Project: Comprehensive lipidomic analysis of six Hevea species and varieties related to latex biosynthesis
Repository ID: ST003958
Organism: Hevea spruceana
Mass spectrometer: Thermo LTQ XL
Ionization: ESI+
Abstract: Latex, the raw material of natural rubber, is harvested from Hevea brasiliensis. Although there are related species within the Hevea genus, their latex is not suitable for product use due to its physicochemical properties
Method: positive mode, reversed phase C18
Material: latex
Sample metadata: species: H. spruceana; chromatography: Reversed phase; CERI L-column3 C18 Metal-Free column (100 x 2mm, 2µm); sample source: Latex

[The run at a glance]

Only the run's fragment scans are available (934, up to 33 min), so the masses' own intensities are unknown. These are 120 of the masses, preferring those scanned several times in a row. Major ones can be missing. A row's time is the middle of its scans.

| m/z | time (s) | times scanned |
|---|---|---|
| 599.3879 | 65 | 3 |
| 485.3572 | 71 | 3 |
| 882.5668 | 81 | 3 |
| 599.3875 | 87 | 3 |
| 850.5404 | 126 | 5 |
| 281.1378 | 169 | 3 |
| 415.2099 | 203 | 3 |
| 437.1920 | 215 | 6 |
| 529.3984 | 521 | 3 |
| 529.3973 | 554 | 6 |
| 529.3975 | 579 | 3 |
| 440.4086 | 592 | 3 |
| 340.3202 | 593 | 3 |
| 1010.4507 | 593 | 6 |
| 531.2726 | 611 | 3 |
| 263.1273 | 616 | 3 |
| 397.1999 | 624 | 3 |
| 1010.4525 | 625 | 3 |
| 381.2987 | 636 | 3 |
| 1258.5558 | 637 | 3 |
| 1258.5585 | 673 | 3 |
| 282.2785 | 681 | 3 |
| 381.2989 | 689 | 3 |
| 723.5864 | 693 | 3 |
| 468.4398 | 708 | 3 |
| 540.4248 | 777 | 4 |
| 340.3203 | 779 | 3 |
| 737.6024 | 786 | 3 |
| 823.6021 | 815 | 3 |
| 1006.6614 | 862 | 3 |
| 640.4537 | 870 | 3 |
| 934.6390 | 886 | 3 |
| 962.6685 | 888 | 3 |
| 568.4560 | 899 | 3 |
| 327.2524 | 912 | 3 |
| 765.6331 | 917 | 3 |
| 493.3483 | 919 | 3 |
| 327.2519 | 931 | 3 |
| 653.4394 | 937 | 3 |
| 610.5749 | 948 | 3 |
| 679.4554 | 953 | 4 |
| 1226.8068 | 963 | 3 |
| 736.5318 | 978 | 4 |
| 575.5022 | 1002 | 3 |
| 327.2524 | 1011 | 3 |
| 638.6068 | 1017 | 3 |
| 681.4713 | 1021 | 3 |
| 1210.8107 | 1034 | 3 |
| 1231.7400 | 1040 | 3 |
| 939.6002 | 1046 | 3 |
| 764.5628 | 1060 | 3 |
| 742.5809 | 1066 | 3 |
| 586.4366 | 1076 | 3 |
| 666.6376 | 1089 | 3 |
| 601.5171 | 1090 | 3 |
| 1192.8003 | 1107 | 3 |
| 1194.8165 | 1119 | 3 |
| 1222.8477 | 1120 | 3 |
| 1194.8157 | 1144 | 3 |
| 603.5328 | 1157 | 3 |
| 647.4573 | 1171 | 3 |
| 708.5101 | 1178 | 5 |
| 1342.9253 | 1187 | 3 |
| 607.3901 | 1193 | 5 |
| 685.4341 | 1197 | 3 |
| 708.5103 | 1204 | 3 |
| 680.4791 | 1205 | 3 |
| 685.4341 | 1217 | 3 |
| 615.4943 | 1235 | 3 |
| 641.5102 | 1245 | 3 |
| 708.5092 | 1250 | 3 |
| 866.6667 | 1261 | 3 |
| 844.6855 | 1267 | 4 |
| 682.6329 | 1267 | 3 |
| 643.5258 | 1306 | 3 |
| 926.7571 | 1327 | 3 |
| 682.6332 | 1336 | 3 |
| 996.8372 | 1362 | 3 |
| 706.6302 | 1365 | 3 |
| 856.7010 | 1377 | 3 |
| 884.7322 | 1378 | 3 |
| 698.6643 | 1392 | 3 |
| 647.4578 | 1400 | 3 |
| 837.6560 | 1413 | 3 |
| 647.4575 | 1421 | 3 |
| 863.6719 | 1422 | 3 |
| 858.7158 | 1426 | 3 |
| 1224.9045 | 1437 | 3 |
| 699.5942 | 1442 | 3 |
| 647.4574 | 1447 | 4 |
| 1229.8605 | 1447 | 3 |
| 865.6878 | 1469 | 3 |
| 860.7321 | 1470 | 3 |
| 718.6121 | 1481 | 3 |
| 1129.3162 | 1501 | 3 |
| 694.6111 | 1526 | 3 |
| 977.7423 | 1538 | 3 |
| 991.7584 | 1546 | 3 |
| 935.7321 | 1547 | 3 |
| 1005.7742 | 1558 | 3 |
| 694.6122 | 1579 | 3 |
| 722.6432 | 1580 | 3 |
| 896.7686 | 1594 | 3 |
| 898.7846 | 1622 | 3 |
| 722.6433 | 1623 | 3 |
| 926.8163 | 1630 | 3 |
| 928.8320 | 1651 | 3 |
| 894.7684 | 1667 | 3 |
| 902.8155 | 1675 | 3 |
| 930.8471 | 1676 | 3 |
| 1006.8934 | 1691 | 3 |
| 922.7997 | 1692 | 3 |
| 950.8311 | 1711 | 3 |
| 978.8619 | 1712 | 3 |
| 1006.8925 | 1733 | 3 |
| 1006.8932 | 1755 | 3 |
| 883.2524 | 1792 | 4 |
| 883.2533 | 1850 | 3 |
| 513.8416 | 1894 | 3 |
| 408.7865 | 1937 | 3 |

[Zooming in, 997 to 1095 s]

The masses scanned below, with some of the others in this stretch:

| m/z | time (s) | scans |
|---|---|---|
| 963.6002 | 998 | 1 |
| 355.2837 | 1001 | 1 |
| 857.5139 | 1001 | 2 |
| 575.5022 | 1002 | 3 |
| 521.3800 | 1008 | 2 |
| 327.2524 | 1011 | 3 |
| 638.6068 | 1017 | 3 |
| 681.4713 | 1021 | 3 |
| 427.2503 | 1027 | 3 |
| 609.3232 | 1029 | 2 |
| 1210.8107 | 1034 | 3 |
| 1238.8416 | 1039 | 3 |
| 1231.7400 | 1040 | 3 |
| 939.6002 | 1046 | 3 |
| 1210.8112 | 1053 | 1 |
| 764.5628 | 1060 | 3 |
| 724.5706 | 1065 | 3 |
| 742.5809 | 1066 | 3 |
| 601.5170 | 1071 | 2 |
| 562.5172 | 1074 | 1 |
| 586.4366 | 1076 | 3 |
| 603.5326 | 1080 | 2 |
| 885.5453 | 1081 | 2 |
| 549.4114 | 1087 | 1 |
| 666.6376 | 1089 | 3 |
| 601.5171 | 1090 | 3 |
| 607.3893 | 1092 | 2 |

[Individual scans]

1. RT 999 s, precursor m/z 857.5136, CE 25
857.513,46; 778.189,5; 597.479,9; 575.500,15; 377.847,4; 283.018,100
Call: Likely formula C43H79O13P ([M+Na]+, ion C43H79NaO13P+). A better scan would help confirm this. Estimated probability 0.71.
Assigned peaks: 283.018 C6H13NaO9P+; 575.500 C37H67O4+; 857.513 precursor

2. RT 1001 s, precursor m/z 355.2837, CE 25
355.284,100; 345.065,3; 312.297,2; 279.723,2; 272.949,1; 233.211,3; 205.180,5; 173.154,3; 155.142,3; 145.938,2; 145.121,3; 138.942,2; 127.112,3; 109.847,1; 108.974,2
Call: Ion formula probably C21H39O4+.

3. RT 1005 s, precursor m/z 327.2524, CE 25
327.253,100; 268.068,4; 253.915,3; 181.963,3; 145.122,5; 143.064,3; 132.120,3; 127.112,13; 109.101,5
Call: Composition C19H35O4+; not identified further. Estimated probability 0.99.
Assigned peaks: 109.101 C8H13+; 127.112 C8H15O+; 145.122 C8H17O2+; 327.253 precursor

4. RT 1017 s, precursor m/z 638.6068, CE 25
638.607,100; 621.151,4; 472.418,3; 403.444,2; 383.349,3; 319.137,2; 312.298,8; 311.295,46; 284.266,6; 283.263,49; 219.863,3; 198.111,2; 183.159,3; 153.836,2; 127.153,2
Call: Ion formula probably C40H80NO4+. A better scan would help confirm this.

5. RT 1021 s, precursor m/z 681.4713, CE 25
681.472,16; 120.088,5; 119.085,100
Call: Candidate ion formulas, none certain: C42H65O7+, score 0.39.

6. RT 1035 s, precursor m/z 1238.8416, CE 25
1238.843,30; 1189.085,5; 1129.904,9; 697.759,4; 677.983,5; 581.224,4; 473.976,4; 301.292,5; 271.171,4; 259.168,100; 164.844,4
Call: Likely formula C63H113N11O12 ([M+Na]+, ion C63H113N11NaO12+). Estimated probability 0.87. Class: Peptidomimetics. A better scan would help confirm this.
Assigned peaks: 259.168 C17H23O2+; 1238.843 precursor

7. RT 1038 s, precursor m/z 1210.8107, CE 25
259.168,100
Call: Likely formula C61H109N11O12 ([M+Na]+, ion C61H109N11NaO12+). A better scan would help confirm this. Estimated probability 0.74.
Assigned peaks: 259.168 C17H23O2+
Chance of each structure for C61H109N11O12 [M+Na]+: Cyclosporin B, CC=CCC(C)C(O)C1C(=O)NC(C)C(=O)N(C)CC(=O)N(C)C(CC(C)C)C(=O)NC(C(C)C)C(=O)N(C)C(CC(C)C)C(=O)NC(C)C(=O)NC(C)C(=O)N(C)C(CC(C)C)C(=O)N(C)C(CC(C)C)C(=O)N(C)C(C(C)C)C(=O)N1C, p=0.08; Cyclosporin E, CC=CCC(C)C(O)C1C(=O)NC(CC)C(=O)N(C)CC(=O)N(C)C(CC(C)C)C(=O)NC(C(C)C)C(=O)N(C)C(CC(C)C)C(=O)NC(C)C(=O)NC(C)C(=O)N(C)C(CC(C)C)C(=O)N(C)C(CC(C)C)C(=O)NC(C(C)C)C(=O)N1C, p=0.06; CC=CCC(C)C(O)C1C(=O)NC(CC)C(=O)N(C)CC(=O)N(C)C(C(C)C)C(=O)NC(C(C)C)C(=O)N(C)C(CC(C)C)C(=O)NC(C)C(=O)NC(C)C(=O)N(C)C(CC(C)C)C(=O)N(C)C(CC(C)C)C(=O)N(C)C(C(C)C)C(=O)N1C, p=0.04; cyclosporin A metabolite M21, CC=CCC(C)C(O)C1C(=O)NC(CC)C(=O)N(C)CC(=O)NC(CC(C)C)C(=O)NC(C(C)C)C(=O)N(C)C(CC(C)C)C(=O)NC(C)C(=O)NC(C)C(=O)N(C)C(CC(C)C)C(=O)N(C)C(CC(C)C)C(=O)N(C)C(C(C)C)C(=O)N1C, p=0.04; CC=CC(C)C(O)C1C(=O)NC(CC)C(=O)N(C)CC(=O)N(C)C(CC(C)C)C(=O)NC(C(C)C)C(=O)N(C)C(CC(C)C)C(=O)NC(C)C(=O)NC(C)C(=O)N(C)C(CC(C)C)C(=O)N(C)C(CC(C)C)C(=O)N(C)C(C(C)C)C(=O)N1C, p=0.03; something else, p=0.75

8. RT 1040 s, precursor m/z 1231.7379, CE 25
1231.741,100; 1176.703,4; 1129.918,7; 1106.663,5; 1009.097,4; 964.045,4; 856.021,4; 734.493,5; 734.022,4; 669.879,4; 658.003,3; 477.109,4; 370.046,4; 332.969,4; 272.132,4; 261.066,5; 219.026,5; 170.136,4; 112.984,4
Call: Ion formula probably C61H105KN10NaO12+. This ion alone may not settle the call.

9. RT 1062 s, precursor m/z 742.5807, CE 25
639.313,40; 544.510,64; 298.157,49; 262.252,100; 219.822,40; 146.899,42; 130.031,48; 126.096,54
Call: Tentatively the lipid HexCer 36:2;O3 (C42H79NO9, [M+H]+). Much of the strong signal is not assigned to this ion.

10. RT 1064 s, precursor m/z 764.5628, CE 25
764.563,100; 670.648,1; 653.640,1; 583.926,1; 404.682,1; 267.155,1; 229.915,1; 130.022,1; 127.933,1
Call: Ion formula probably C42H79NNaO9+. This ion alone may not settle the call.

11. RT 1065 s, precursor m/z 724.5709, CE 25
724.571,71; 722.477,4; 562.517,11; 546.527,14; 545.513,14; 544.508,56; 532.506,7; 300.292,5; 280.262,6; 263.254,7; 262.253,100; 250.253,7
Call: Comes out with scan 9, and together they fit one molecule, C42H79NO9, as [M+H]+ there and [M+H-H2O]+ here. So this ion is probably C42H78NO8+.

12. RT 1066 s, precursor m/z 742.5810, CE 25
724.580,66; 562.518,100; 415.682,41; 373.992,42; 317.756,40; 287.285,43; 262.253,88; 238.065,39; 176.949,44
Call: Ion formula probably C42H80NO9+.

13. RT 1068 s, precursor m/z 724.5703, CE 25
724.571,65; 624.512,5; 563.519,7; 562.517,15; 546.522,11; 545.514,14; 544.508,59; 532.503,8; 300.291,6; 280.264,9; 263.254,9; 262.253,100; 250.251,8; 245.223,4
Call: Comes out with scan 9, and the two masses fit one molecule, C42H79NO9, as [M+H]+ there and [M+H-H2O]+ here. So this ion is probably C42H78NO8+.

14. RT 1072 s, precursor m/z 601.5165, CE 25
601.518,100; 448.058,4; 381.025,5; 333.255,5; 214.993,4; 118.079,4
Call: Ion formula probably C39H69O4+. A better scan would help confirm this.

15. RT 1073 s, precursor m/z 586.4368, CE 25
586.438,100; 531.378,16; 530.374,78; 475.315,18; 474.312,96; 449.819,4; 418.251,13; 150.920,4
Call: Ion formula probably C36H61NO3P+. A better scan would help confirm this.

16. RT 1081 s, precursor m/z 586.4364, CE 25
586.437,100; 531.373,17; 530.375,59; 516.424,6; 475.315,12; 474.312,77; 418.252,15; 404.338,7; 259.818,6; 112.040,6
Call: Likely formula C36H60NO3P ([M+H]+, ion C36H61NO3P+). Estimated probability 0.77. Class: Benzene and substituted derivatives. A better scan would help confirm this.
Assigned peaks: 474.312 C28H45NO3P+; 530.375 C32H53NO3P+; 586.437 precursor
Chance of each structure for C36H60NO3P [M+H]+: CCCCN(CCCC)P(=O)(Oc1ccc(C(C)(C)C)cc1C(C)(C)C)Oc1ccc(C(C)(C)C)cc1C(C)(C)C (in silico), p=0.09; CC(C)(C)c1cc(C(C)(C)C)c(OP(N)(=O)Oc2c(C(C)(C)C)cc(C(C)(C)C)cc2C(C)(C)C)c(C(C)(C)C)c1 (in silico), p=0.03; something else, p=0.88

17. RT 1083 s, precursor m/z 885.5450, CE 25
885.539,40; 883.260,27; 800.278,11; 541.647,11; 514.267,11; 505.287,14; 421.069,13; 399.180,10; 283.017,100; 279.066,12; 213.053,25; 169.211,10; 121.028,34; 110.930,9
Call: Ion formula probably C45H83NaO13P+. Estimated probability 0.51.
Assigned peaks: 121.028 C7H5O2+; 213.053 C13H9O3+; 283.017 C6H13NaO9P+; 505.287 C23H47NaO8P+; 514.267 C26H43O8P+•; 885.539 precursor

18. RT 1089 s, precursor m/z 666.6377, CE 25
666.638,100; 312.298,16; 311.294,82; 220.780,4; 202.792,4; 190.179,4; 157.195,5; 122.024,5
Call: Ion formula probably C42H84NO4+.

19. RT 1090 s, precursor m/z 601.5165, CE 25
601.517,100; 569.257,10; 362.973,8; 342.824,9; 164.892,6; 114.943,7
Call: Likely inorganic or metal-containing ion. Estimated probability 0.65.

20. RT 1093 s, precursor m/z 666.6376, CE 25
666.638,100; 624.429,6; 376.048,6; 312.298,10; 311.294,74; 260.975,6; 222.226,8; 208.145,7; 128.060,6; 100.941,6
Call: Ion formula probably C42H84NO4+.

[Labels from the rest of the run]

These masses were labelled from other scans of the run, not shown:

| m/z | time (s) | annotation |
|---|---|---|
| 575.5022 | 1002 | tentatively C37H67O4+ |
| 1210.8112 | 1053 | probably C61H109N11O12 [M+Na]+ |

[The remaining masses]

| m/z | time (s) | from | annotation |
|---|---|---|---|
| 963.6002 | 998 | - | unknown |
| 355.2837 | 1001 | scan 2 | tentatively C21H39O4+ |
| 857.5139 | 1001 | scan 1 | probably C43H79O13P [M+Na]+ |
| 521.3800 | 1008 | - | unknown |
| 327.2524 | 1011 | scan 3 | C19H35O4+ |
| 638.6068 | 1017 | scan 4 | tentatively C40H80NO4+ |
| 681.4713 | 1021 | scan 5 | unknown |
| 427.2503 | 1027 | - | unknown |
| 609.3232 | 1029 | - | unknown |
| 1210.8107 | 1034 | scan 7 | probably C61H109N11O12 [M+Na]+ |
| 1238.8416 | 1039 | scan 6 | probably C63H113N11O12 [M+Na]+ |
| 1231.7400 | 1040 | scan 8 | tentatively C61H105KN10NaO12+ |
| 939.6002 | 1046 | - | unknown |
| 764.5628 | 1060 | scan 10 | tentatively C42H79NNaO9+ |
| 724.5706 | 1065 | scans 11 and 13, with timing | probably [M+H-H2O]+ of the molecule that gives 742.5809 (tentatively HexCer 36:2;O3) |
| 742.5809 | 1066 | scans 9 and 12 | tentatively HexCer 36:2;O3, C42H79NO9 [M+H]+ (the spectrum may be mixed) |
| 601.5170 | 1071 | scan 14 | tentatively C39H69O4+ |
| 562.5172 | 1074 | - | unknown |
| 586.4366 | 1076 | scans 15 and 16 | probably C36H60NO3P [M+H]+ |
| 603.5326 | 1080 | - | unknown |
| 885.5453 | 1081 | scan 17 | tentatively C45H83NaO13P+ |
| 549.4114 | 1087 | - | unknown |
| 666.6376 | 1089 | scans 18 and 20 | tentatively C42H84NO4+ |
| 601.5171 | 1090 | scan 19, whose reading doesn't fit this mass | unknown |
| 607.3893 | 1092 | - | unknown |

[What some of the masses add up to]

- At 1066 s, 2 masses probably come from one molecule, tentatively HexCer 36:2;O3 (C42H79NO9): 742.5809 [M+H]+ and 724.5706 [M+H-H2O]+.